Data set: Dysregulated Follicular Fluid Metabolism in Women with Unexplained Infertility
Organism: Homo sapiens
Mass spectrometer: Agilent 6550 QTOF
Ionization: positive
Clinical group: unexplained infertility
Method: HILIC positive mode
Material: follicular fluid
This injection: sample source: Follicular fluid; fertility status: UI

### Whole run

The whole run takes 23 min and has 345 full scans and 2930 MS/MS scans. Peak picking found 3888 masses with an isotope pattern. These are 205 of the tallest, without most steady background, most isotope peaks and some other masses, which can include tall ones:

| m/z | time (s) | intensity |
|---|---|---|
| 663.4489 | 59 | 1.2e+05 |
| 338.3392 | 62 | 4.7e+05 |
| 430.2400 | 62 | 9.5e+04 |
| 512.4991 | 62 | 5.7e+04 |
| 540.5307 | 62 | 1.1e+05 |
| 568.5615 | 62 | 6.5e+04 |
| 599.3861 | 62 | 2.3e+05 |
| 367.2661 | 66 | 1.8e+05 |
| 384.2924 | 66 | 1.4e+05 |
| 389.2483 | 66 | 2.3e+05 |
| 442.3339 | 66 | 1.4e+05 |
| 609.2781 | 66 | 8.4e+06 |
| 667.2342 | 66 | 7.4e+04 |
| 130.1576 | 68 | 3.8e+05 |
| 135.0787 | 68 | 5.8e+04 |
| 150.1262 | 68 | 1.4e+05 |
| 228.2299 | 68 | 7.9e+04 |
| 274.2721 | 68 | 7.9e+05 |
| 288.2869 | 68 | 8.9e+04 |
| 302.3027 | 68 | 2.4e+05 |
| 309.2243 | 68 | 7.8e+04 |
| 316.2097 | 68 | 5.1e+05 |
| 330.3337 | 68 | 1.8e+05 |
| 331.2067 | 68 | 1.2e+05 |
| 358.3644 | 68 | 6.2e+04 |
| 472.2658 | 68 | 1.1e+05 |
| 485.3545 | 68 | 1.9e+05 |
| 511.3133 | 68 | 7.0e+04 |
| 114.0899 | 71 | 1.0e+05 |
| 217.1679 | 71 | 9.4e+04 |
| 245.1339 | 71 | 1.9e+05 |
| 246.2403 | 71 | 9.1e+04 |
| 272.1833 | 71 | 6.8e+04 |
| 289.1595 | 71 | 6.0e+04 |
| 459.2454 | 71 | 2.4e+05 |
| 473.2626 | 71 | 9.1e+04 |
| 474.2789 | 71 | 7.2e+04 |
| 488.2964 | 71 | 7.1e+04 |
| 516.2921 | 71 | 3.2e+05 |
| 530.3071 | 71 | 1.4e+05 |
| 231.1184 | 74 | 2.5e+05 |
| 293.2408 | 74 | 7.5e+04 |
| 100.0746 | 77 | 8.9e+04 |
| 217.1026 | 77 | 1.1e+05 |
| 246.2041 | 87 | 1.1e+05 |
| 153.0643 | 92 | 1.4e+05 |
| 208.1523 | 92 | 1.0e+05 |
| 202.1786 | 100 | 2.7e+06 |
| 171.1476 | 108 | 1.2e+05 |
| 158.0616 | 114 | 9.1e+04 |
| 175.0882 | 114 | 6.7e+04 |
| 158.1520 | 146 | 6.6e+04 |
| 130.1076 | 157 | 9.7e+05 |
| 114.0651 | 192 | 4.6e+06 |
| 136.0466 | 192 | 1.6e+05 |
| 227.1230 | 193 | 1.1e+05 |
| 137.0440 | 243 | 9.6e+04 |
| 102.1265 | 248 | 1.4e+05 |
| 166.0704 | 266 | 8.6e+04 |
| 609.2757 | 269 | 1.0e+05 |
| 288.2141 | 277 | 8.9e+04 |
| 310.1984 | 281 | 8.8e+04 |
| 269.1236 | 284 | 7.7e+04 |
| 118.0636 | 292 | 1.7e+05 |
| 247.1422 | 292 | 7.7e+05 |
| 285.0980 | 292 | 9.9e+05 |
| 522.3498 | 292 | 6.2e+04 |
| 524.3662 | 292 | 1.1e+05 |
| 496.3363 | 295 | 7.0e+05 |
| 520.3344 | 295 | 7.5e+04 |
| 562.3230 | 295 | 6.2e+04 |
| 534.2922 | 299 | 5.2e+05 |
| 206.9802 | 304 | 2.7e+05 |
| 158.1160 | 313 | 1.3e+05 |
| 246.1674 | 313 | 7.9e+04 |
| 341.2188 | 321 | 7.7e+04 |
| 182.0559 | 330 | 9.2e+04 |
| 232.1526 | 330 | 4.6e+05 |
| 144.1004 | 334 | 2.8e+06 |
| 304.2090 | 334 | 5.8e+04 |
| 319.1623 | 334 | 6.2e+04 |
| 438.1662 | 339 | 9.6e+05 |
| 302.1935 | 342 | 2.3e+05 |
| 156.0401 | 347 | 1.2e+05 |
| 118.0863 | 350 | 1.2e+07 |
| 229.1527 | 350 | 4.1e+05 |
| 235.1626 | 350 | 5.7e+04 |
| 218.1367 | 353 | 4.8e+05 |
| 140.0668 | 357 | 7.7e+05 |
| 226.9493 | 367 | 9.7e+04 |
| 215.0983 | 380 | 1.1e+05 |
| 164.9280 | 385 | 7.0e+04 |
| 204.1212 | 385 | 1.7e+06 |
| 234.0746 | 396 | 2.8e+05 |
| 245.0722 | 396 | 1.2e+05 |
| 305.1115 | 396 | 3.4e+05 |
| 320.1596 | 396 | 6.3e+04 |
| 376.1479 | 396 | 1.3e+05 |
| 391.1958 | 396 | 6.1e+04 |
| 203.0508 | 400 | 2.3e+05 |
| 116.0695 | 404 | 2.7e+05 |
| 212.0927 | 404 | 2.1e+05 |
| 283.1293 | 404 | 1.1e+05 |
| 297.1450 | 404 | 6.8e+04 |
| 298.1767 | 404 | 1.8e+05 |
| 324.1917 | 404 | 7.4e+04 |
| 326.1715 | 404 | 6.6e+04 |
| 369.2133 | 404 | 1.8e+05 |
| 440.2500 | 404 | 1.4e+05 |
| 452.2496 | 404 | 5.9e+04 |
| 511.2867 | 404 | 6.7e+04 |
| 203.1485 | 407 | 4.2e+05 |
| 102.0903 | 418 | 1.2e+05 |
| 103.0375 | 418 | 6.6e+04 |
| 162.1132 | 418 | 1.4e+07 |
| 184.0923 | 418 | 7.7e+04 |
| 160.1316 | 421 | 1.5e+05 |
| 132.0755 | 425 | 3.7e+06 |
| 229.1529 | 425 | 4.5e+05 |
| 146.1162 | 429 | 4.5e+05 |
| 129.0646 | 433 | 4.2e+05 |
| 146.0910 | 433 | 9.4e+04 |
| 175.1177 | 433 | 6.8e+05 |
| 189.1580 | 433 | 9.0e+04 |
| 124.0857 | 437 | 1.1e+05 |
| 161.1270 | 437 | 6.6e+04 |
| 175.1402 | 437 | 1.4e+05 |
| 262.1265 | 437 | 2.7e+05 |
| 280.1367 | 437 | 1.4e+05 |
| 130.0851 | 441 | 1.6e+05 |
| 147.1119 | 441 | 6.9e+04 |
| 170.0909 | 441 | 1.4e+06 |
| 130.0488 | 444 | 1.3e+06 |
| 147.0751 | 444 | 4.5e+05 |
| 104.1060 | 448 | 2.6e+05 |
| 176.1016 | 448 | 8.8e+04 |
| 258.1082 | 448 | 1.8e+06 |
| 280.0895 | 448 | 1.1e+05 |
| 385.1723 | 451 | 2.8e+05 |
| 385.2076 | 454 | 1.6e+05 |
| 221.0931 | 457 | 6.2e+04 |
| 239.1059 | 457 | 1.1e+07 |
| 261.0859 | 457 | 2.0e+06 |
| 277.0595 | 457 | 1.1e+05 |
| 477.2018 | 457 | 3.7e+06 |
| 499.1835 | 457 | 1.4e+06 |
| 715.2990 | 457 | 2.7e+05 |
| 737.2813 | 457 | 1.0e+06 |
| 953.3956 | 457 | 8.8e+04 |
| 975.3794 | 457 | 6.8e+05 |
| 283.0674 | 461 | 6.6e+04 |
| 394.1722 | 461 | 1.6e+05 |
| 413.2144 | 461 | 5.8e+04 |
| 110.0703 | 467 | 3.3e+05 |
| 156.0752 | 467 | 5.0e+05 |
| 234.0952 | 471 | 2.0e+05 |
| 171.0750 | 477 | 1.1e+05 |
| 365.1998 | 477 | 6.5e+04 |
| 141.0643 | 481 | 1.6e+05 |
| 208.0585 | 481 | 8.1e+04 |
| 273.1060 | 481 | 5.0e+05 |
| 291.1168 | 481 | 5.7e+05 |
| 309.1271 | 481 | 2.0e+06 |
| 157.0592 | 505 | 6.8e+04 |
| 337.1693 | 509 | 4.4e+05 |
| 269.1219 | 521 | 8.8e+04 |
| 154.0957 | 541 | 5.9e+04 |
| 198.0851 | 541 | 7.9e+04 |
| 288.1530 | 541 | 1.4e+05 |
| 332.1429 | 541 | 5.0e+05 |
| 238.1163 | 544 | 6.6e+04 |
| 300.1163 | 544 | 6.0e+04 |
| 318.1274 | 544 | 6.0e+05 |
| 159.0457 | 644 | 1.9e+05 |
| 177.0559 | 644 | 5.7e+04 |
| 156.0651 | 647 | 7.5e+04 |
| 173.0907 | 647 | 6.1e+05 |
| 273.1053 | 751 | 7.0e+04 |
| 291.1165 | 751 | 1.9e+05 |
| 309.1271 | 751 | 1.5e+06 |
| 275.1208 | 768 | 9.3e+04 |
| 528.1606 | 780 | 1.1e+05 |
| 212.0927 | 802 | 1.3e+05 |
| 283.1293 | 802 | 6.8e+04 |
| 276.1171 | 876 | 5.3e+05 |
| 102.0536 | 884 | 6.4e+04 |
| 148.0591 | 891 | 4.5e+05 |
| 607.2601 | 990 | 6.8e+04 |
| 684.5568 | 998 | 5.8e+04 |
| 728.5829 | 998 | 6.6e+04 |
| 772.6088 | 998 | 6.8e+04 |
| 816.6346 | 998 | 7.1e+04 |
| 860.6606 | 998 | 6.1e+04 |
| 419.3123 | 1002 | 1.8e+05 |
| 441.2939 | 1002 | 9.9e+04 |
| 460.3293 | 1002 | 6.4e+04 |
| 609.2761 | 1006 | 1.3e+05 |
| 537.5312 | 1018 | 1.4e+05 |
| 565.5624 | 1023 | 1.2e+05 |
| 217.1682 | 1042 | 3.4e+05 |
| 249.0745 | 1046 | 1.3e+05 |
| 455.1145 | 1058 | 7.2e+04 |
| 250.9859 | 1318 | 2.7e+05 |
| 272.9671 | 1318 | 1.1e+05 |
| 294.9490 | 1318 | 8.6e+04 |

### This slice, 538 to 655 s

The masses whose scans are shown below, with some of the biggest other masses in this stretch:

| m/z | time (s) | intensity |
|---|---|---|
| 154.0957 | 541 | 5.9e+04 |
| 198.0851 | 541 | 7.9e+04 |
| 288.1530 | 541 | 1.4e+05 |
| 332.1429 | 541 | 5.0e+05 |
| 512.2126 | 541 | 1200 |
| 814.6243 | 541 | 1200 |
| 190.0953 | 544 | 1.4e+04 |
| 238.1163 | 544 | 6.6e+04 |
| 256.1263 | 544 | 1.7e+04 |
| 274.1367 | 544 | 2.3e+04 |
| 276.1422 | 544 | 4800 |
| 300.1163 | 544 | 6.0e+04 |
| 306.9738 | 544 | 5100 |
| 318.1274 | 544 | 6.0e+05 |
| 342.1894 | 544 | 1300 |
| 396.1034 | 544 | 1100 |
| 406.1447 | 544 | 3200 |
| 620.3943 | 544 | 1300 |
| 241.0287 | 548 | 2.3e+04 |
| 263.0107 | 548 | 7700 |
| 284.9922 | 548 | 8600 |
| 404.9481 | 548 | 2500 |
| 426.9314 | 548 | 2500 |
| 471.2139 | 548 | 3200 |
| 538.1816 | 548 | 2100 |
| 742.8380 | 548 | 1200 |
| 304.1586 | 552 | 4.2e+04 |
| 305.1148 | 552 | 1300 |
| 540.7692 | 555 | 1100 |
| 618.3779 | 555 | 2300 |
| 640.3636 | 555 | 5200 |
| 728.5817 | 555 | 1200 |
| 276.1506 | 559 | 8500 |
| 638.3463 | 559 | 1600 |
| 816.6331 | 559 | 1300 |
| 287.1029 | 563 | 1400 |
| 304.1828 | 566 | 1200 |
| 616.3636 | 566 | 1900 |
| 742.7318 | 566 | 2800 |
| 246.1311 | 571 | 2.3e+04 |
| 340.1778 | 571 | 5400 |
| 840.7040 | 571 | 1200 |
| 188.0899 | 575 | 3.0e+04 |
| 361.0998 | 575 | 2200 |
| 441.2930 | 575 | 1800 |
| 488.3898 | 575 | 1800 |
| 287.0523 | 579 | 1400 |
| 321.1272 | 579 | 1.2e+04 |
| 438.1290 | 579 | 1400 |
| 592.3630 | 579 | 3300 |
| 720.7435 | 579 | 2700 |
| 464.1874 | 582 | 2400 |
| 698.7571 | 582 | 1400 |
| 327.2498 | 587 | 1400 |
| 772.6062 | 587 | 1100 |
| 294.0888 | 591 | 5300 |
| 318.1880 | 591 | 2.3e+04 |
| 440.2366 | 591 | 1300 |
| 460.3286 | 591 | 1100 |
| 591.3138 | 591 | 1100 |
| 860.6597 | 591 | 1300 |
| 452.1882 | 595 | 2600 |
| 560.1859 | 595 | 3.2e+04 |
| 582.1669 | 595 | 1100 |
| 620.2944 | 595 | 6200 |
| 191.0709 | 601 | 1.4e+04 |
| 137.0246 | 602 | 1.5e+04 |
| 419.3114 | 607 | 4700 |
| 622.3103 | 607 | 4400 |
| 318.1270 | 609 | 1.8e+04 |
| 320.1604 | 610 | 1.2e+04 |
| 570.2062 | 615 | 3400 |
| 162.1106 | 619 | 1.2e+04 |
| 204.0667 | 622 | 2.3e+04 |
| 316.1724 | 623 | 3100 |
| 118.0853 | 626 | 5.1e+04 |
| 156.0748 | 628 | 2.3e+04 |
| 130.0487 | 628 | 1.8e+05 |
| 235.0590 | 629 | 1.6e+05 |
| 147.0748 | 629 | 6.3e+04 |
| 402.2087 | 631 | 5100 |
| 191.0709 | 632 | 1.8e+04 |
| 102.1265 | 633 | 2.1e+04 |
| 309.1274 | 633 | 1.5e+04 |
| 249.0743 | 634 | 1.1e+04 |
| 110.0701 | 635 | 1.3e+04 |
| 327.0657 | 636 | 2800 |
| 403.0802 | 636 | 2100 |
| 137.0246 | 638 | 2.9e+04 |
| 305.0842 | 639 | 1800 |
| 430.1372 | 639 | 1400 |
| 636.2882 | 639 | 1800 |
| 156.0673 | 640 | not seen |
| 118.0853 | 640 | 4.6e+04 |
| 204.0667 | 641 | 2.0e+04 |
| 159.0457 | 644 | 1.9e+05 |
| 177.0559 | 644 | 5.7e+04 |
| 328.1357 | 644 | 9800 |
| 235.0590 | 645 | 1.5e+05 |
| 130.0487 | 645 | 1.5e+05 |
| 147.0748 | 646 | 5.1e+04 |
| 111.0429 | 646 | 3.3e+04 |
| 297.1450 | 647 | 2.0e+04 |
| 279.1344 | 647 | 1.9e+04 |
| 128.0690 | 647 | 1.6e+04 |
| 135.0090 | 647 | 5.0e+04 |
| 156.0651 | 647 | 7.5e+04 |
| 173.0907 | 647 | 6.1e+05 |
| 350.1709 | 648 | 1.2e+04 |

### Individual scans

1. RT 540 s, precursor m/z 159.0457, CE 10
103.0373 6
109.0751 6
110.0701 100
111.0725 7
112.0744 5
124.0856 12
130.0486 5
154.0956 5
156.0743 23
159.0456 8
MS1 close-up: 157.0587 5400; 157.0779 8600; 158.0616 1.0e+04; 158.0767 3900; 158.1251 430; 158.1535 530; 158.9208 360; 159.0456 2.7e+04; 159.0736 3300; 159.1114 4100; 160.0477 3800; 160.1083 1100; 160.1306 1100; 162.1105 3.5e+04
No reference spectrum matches. No formula scored well. Fragments with one fitting formula: 110.0701 C5H8N3+. Possible markers: 110.0701 (histidine immonium).

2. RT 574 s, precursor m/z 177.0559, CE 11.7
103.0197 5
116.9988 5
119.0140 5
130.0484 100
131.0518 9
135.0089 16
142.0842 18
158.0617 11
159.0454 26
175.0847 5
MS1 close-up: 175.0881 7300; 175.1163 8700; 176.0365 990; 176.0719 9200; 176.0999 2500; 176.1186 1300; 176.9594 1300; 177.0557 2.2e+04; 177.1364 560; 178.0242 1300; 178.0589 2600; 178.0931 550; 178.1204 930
Probably not a sample metabolite as such: iron adduct ion, FeC6H17O2+.

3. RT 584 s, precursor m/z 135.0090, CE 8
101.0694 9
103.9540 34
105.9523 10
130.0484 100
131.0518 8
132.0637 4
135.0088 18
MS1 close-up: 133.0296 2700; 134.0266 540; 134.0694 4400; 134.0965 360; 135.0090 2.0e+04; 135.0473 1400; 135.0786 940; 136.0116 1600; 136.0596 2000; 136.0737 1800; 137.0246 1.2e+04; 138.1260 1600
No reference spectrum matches. No formula scored well.

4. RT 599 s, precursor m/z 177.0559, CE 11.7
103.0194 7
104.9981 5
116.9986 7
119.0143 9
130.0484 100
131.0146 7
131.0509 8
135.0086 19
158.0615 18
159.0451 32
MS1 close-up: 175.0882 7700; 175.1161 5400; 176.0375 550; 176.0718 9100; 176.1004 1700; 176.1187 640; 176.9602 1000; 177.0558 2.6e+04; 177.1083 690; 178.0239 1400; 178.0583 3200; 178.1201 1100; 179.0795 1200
Probably not a sample metabolite as such: iron adduct ion, FeC6H17O2+.

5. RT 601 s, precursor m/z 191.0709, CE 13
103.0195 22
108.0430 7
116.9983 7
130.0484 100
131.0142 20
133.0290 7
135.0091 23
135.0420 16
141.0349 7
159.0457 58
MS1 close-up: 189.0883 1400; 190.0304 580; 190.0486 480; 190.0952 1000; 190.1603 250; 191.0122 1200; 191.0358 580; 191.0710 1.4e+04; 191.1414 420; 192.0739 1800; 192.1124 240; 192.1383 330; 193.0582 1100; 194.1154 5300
Probably not a sample metabolite as such: iron adduct ion, FeC7H19O2+.

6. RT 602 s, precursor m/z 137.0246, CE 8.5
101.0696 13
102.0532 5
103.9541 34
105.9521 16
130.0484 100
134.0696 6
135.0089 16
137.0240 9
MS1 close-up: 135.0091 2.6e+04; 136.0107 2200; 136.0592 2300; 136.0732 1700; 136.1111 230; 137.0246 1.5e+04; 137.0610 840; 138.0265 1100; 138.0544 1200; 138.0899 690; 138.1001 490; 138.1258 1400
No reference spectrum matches. No formula scored well.

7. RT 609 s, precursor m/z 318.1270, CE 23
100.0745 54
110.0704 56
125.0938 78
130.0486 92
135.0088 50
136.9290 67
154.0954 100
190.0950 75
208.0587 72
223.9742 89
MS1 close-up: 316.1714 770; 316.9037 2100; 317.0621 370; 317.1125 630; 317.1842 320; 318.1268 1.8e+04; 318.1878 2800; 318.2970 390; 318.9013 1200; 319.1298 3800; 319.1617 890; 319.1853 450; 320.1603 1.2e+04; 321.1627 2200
Ion formula probably C12H20N3O7+. The call may need more than this one scan.
Structure candidates for C12H19N3O7 [M+H]+, most likely first:
  N-(1-Deoxy-1-fructosyl)histidine, O=C(O)C(Cc1c[nH]cn1)NCC1(O)OC(CO)C(O)C1O, p=16%
  <small>D</small>-Fructose-<small>L</small>-histidine, O=C(O)C(Cc1cnc[nH]1)NCC(=O)C(O)C(O)C(O)CO, p=14%
  O=C(O)C(Cc1cnc[nH]1)NCC1(O)OCC(O)C(O)C1O, p=3%
  not listed, p=67%

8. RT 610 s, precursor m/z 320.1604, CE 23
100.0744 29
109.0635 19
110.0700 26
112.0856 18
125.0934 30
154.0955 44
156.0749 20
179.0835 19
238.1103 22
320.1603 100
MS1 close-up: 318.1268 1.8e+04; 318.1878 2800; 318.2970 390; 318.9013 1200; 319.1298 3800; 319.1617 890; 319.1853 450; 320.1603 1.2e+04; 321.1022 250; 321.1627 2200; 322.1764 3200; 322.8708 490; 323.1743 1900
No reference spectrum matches. No formula scored well. Fragments with one fitting formula: 156.0749 C6H10N3O2+, 154.0955 C7H12N3O+, 112.0856 C5H10N3+, 110.0700 C5H8N3+. Possible markers: 110.0700 (histidine immonium).

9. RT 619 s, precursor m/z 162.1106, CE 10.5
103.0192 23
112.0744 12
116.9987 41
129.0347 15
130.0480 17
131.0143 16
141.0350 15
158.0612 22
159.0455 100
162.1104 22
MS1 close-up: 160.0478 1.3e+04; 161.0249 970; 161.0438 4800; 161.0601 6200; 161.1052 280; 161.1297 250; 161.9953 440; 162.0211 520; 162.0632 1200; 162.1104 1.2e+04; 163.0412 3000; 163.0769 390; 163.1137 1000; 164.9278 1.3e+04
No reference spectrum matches. No formula scored well.

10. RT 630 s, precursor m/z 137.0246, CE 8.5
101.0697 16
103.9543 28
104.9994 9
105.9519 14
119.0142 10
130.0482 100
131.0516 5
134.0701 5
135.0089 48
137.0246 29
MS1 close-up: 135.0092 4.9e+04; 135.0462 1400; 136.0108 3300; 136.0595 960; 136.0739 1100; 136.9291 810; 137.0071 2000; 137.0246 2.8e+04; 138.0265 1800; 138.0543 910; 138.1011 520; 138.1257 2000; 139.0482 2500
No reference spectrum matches. No formula scored well. Precursor loses H2O to 119.0142.

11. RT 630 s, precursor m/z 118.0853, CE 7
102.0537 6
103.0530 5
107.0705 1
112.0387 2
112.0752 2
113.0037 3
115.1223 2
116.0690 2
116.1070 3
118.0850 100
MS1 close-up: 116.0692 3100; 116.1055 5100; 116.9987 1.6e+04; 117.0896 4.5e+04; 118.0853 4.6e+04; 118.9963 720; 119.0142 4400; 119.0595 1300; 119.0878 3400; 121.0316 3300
The ion is C5H12NO2+.

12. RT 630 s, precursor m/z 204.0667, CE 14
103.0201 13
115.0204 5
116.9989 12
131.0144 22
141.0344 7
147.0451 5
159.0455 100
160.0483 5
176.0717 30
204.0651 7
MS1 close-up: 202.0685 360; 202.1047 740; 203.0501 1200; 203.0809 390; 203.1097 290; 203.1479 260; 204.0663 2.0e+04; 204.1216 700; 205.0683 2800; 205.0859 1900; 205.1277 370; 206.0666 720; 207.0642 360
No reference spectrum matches. Formula candidates: C8H14NO3S+ 0.85. Assuming C8H14NO3S+: fragments: 176.0717 C7H14NO2S+, 159.0455 C7H11O2S+, 131.0144 C5H7O2S+. Precursor loses CO to 176.0717, CH3NO to 159.0455.

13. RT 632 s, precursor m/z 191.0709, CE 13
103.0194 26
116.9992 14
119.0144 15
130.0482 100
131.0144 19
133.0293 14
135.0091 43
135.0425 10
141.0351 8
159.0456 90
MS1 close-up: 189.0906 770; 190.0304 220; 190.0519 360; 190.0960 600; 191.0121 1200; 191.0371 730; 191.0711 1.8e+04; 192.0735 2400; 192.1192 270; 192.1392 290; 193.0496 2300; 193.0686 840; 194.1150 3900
Probably not a sample metabolite as such: iron adduct ion, FeC7H19O2+.

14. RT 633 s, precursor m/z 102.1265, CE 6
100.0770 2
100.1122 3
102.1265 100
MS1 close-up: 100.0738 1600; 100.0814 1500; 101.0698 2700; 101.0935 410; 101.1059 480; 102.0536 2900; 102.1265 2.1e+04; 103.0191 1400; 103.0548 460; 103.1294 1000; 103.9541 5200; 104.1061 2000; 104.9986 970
Ion formula probably C6H16N+.

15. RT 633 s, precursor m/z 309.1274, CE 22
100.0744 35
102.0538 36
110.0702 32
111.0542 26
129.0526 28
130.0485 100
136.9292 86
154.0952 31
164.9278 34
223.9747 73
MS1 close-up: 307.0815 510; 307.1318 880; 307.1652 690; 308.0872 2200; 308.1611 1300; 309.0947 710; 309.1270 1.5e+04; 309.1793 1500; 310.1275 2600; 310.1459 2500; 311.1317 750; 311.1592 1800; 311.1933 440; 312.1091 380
Ion formula probably C11H21N2O8+. The call may need more than this one scan.

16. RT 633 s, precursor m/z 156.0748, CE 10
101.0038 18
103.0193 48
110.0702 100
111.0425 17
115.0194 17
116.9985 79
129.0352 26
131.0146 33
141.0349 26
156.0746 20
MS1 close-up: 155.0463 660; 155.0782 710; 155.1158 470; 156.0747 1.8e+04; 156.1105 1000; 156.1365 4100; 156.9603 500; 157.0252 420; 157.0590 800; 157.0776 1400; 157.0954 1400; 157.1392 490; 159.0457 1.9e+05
[M+H]+ of C6H9N3O2, probably histidine, NC(Cc1c[nH]cn1)C(=O)O. Much of the strong signal is not assigned to this ion.

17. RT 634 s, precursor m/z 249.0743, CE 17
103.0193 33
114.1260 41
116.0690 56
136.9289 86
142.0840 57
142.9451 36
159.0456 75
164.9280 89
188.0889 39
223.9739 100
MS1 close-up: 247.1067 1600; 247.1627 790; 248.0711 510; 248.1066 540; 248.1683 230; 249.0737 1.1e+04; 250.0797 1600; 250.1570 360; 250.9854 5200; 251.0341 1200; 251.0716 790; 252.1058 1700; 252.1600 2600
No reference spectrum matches. No formula scored well. Fragments with one fitting formula: 116.0690 C5H10NO2+.

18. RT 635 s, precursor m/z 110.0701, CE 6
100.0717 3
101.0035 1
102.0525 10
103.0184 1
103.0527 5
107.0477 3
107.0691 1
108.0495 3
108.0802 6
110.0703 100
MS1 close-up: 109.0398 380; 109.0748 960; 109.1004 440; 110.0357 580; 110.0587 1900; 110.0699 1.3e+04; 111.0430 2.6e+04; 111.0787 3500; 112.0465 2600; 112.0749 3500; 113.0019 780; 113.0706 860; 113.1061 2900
Ion formula probably C5H8N3+. This scan alone may not settle the call.

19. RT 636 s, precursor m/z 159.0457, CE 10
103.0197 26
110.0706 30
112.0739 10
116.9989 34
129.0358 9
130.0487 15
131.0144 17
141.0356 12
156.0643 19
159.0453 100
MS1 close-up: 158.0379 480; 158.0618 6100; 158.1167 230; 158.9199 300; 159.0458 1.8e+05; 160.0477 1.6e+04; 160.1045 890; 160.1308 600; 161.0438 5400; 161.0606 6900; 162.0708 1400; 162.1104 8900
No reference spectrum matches. No formula scored well. Precursor loses H2O to 141.0356, C2H4 to 131.0144, CH2O to 129.0358, C3H6 to 116.9989.

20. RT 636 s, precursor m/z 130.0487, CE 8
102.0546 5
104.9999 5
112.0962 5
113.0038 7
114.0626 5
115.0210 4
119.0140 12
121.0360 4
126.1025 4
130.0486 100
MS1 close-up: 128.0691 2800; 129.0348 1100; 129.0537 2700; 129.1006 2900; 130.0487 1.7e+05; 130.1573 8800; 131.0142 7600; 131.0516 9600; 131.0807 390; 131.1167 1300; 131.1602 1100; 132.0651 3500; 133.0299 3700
Ion formula probably C5H8NO3+.

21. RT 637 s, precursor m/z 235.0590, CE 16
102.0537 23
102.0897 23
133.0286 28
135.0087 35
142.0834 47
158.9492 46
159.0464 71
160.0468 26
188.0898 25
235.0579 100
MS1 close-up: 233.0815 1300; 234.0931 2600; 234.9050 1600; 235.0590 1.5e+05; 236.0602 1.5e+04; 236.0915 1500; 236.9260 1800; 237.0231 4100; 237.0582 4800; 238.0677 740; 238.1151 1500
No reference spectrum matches. No formula scored well. Fragments with one fitting formula: 102.0537 C4H8NO2+.

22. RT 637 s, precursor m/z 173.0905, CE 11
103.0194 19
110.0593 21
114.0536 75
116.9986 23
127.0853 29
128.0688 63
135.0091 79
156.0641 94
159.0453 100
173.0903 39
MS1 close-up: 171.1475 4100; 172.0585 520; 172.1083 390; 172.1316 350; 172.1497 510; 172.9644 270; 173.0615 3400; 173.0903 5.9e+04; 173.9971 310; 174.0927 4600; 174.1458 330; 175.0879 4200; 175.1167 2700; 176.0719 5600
Ion formula probably C7H13N2O3+. The call may need more than this one scan. Much of the strong signal is not assigned to this ion.

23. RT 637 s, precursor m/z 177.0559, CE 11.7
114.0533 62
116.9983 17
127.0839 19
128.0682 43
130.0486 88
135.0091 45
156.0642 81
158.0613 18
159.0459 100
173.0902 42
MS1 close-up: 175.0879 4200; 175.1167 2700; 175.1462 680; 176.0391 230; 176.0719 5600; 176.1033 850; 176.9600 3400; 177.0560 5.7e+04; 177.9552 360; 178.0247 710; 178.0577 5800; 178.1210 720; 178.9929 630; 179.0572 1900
Probably not a sample metabolite as such: iron adduct ion, FeC6H17O2+. This scan alone may not settle the call.

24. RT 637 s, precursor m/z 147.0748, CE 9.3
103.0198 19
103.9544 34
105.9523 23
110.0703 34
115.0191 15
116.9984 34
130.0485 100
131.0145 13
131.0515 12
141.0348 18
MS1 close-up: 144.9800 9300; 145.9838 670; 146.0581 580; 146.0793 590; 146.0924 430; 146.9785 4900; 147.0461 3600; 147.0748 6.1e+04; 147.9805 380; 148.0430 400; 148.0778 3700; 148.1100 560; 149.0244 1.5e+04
Ion formula probably C5H11N2O3+. This ion alone may not settle the call. Much of the strong signal is not assigned to this ion.

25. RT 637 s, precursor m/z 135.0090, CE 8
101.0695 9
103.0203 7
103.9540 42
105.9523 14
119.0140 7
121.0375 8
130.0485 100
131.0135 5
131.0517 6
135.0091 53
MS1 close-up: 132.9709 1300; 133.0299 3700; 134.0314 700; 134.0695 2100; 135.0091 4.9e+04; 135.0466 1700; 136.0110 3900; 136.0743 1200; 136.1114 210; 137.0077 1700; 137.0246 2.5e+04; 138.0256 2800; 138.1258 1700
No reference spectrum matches. No formula scored well.

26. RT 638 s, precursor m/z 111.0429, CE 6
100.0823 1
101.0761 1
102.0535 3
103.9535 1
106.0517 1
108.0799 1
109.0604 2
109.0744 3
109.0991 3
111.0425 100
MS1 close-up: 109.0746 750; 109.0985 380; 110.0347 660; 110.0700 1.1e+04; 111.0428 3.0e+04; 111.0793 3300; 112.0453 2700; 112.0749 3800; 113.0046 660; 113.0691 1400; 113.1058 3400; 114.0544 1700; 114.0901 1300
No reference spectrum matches. No formula scored well.

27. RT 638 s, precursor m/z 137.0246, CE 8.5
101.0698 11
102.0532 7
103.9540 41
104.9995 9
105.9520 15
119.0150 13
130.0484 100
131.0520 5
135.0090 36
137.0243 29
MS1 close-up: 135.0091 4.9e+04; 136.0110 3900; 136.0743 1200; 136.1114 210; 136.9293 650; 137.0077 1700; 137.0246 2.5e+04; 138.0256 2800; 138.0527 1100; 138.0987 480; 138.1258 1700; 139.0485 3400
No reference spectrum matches. No formula scored well. Precursor loses H2O to 119.0150.

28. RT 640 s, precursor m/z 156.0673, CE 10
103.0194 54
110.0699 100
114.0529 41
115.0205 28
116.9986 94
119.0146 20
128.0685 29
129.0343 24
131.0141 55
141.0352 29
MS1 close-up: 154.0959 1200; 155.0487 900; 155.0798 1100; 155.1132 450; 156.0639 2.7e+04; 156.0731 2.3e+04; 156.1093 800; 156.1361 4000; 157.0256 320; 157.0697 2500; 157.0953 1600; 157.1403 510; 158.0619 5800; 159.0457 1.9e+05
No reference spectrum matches. No formula scored well.

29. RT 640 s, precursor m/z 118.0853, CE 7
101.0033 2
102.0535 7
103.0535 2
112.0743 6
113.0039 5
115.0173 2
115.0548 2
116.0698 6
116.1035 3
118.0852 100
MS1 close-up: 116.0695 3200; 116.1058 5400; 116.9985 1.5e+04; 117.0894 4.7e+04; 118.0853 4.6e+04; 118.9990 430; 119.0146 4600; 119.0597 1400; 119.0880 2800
The ion is C5H12NO2+.

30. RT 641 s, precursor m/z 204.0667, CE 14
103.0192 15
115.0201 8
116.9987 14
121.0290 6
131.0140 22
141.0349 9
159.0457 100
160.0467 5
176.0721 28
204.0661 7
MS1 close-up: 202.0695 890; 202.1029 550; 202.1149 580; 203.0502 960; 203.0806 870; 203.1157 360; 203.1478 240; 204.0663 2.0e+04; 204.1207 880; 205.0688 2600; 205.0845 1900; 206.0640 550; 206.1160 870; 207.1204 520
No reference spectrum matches. Formula candidates: C8H14NO3S+ 0.65. Assuming C8H14NO3S+: fragment formulas: 176.0721 C7H14NO2S+, 159.0457 C7H11O2S+. Precursor loses CO to 176.0721, CH3NO to 159.0457.

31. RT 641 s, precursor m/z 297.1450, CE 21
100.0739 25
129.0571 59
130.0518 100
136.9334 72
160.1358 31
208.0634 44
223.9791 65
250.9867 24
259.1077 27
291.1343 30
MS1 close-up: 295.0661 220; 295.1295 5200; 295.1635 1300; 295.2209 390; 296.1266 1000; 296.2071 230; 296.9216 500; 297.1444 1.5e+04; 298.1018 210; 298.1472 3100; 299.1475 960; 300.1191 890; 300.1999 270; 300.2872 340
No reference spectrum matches. No formula scored well.

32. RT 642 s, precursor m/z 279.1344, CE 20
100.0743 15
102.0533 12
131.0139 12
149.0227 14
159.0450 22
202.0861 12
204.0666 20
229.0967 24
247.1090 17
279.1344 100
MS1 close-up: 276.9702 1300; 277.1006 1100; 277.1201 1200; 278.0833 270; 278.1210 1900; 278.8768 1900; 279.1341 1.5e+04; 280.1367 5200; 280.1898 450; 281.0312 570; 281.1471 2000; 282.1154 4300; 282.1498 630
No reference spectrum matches. No formula scored well. Precursor loses CH4O to 247.1090. Fragments with one fitting formula: 102.0533 C4H8NO2+.

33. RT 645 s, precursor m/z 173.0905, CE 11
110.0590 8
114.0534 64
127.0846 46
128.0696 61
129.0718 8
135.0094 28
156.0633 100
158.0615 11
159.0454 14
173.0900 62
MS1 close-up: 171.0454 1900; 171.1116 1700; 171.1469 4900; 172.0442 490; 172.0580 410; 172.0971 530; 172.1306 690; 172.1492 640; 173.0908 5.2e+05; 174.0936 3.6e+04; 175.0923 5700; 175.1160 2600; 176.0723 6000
Ion formula probably C7H13N2O3+. The call may need more than this one scan.

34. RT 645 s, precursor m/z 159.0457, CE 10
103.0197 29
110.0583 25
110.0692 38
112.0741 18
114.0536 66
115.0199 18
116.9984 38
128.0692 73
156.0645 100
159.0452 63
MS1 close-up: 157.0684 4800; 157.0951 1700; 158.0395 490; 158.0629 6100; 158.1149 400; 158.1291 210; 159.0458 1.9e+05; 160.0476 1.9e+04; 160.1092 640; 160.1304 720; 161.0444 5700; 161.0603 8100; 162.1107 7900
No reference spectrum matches. No formula scored well. Precursor loses C3H6 to 116.9984.

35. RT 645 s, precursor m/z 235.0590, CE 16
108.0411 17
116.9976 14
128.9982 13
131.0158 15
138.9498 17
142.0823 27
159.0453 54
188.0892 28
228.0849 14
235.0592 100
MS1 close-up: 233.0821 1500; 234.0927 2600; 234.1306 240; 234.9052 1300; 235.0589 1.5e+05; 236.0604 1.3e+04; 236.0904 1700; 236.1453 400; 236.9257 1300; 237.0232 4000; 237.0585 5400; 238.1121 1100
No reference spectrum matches. No formula scored well.

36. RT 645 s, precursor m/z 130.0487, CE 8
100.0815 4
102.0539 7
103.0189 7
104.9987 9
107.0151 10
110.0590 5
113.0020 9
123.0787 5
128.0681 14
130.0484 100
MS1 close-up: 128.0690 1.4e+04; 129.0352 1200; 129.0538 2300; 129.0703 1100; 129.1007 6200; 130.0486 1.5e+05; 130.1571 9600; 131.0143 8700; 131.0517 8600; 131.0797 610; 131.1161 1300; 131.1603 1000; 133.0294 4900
Ion formula probably C5H8NO3+. This scan alone may not settle the call.

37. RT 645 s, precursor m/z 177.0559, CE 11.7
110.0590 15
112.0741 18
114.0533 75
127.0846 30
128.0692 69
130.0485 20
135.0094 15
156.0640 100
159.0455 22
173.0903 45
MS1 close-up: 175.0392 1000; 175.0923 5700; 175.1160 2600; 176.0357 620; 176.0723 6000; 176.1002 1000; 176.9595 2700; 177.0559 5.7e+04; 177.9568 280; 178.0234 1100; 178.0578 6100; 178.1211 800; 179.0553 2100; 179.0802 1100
Probably not a sample metabolite as such: iron adduct ion, FeC6H17O2+. This scan alone may not settle the call.

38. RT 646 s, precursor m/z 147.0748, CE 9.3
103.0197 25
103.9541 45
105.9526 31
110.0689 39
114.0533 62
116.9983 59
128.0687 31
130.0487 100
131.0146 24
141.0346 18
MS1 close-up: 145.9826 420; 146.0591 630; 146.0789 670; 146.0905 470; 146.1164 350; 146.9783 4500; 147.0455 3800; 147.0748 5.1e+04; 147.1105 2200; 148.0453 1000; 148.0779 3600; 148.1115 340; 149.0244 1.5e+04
Ion formula probably C5H11N2O3+. The call may need more than this one scan. Much of the strong signal is not assigned to this ion.

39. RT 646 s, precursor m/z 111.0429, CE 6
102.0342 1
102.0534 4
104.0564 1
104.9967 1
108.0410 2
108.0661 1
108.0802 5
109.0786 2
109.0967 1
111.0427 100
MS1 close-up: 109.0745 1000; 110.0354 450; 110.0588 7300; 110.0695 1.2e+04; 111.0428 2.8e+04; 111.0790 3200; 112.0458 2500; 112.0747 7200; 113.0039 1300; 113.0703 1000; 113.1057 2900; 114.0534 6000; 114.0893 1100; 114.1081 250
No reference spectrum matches. No formula scored well.

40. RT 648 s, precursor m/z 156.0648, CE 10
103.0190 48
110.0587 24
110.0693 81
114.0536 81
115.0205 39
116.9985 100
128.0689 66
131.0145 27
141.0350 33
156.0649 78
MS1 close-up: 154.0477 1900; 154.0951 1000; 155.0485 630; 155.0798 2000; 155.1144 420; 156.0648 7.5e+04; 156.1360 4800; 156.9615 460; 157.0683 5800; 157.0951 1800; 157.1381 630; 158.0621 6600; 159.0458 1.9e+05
Elutes with scan 22, which has this ion among its fragments, so it may be a piece formed before the scan. Without that clue: Ion formula probably C7H10NO3+. The call may need more than this one scan. Much of the strong signal is not assigned to this ion.

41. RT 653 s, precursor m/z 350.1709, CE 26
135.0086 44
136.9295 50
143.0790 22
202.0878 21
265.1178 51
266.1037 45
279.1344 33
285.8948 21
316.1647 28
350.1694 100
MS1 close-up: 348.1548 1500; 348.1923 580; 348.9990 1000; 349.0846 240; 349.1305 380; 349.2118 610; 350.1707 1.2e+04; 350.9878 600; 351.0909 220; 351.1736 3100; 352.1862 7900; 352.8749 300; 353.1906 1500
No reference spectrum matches. No formula scored well.

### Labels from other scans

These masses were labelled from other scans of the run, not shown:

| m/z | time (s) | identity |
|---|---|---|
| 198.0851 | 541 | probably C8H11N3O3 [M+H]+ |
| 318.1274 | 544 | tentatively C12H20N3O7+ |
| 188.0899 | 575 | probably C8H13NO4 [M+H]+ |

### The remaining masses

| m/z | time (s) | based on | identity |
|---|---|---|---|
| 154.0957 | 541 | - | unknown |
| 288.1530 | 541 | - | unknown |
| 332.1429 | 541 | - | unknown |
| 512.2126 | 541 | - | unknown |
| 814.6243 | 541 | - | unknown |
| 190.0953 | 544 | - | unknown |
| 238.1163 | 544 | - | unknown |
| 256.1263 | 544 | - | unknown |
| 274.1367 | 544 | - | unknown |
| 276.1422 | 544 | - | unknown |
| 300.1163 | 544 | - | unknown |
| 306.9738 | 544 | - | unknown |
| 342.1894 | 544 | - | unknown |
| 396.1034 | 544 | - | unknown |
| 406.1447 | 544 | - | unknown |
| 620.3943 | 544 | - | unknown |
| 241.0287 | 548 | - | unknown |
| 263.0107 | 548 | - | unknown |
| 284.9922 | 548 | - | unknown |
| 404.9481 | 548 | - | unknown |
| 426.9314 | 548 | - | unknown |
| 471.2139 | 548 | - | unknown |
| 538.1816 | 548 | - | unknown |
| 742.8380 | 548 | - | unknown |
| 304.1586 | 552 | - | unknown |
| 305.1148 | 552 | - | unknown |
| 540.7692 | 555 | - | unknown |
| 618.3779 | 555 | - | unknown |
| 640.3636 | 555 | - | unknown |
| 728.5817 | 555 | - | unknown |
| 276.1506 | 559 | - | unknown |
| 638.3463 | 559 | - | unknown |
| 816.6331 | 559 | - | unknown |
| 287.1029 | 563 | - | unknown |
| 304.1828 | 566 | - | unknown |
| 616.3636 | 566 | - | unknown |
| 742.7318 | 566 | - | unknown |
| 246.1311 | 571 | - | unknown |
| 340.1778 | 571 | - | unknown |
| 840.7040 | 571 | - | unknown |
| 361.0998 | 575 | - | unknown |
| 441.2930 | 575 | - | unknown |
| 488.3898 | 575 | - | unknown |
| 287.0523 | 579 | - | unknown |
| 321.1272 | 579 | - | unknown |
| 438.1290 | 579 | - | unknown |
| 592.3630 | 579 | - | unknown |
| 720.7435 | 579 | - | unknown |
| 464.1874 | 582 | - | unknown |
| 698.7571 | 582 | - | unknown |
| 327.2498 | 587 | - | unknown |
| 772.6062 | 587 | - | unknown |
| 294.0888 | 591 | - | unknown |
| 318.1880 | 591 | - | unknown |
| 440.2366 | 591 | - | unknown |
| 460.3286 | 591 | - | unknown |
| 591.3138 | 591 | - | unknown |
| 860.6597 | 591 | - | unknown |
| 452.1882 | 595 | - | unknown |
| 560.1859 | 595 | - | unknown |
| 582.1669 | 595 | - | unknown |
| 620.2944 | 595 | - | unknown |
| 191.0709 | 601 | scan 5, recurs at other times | probably an iron adduct ion (perhaps background, or a peak's tail) |
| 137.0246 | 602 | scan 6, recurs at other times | unknown (perhaps background, or a peak's tail) |
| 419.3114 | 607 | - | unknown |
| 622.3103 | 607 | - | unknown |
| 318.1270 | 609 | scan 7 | tentatively C12H20N3O7+ |
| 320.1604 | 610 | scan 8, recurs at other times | unknown (perhaps background, or a peak's tail) |
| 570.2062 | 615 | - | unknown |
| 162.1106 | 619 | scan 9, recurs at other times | unknown (perhaps background, or a peak's tail) |
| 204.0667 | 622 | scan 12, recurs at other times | unknown (perhaps background, or a peak's tail) |
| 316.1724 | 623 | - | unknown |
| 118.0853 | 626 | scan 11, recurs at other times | probably C5H12NO2+ (perhaps background, or a peak's tail) |
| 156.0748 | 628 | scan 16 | likely histidine, C6H9N3O2 [M+H]+ (the spectrum may be mixed) |
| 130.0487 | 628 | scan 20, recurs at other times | tentatively C5H8NO3+ (perhaps background, or a peak's tail) |
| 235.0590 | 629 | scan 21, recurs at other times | unknown (perhaps background, or a peak's tail) |
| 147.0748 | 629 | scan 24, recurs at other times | tentatively C5H11N2O3+ (the spectrum may be mixed) (perhaps background, or a peak's tail) |
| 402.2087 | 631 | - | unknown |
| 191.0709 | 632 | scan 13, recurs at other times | probably an iron adduct ion (perhaps background, or a peak's tail) |
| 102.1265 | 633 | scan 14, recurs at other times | tentatively C6H16N+ (perhaps background, or a peak's tail) |
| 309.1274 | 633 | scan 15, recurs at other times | tentatively C11H21N2O8+ (perhaps background, or a peak's tail) |
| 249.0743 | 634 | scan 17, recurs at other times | unknown (perhaps background, or a peak's tail) |
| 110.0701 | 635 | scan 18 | tentatively C5H8N3+ |
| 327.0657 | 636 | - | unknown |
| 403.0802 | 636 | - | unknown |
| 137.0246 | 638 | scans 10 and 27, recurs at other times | unknown (perhaps background, or a peak's tail) |
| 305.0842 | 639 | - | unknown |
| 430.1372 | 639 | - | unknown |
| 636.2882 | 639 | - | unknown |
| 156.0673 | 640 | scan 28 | unknown |
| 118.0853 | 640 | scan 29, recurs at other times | probably C5H12NO2+ (perhaps background, or a peak's tail) |
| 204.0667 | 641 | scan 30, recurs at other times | unknown (perhaps background, or a peak's tail) |
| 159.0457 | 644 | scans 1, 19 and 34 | unknown |
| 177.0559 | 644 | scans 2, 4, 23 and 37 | probably an iron adduct ion |
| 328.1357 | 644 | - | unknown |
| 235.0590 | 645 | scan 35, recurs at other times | unknown (perhaps background, or a peak's tail) |
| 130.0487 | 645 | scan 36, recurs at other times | tentatively C5H8NO3+ (perhaps background, or a peak's tail) |
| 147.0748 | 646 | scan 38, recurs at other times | tentatively C5H11N2O3+ (the spectrum may be mixed) (perhaps background, or a peak's tail) |
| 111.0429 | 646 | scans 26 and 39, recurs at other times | unknown (perhaps background, or a peak's tail) |
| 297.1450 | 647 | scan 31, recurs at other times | unknown (perhaps background, or a peak's tail) |
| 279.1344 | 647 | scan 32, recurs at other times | unknown (perhaps background, or a peak's tail) |
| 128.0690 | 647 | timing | probably an in-source fragment of the molecule that gives 173.0907 (tentatively C7H13N2O3+) |
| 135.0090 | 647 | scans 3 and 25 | unknown |
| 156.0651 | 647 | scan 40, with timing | C7H10NO3+, probably an in-source fragment of the molecule that gives 173.0907 (tentatively C7H13N2O3+) |
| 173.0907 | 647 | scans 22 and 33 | tentatively C7H13N2O3+ (the spectrum may be mixed) |
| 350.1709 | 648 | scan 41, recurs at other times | unknown (perhaps background, or a peak's tail) |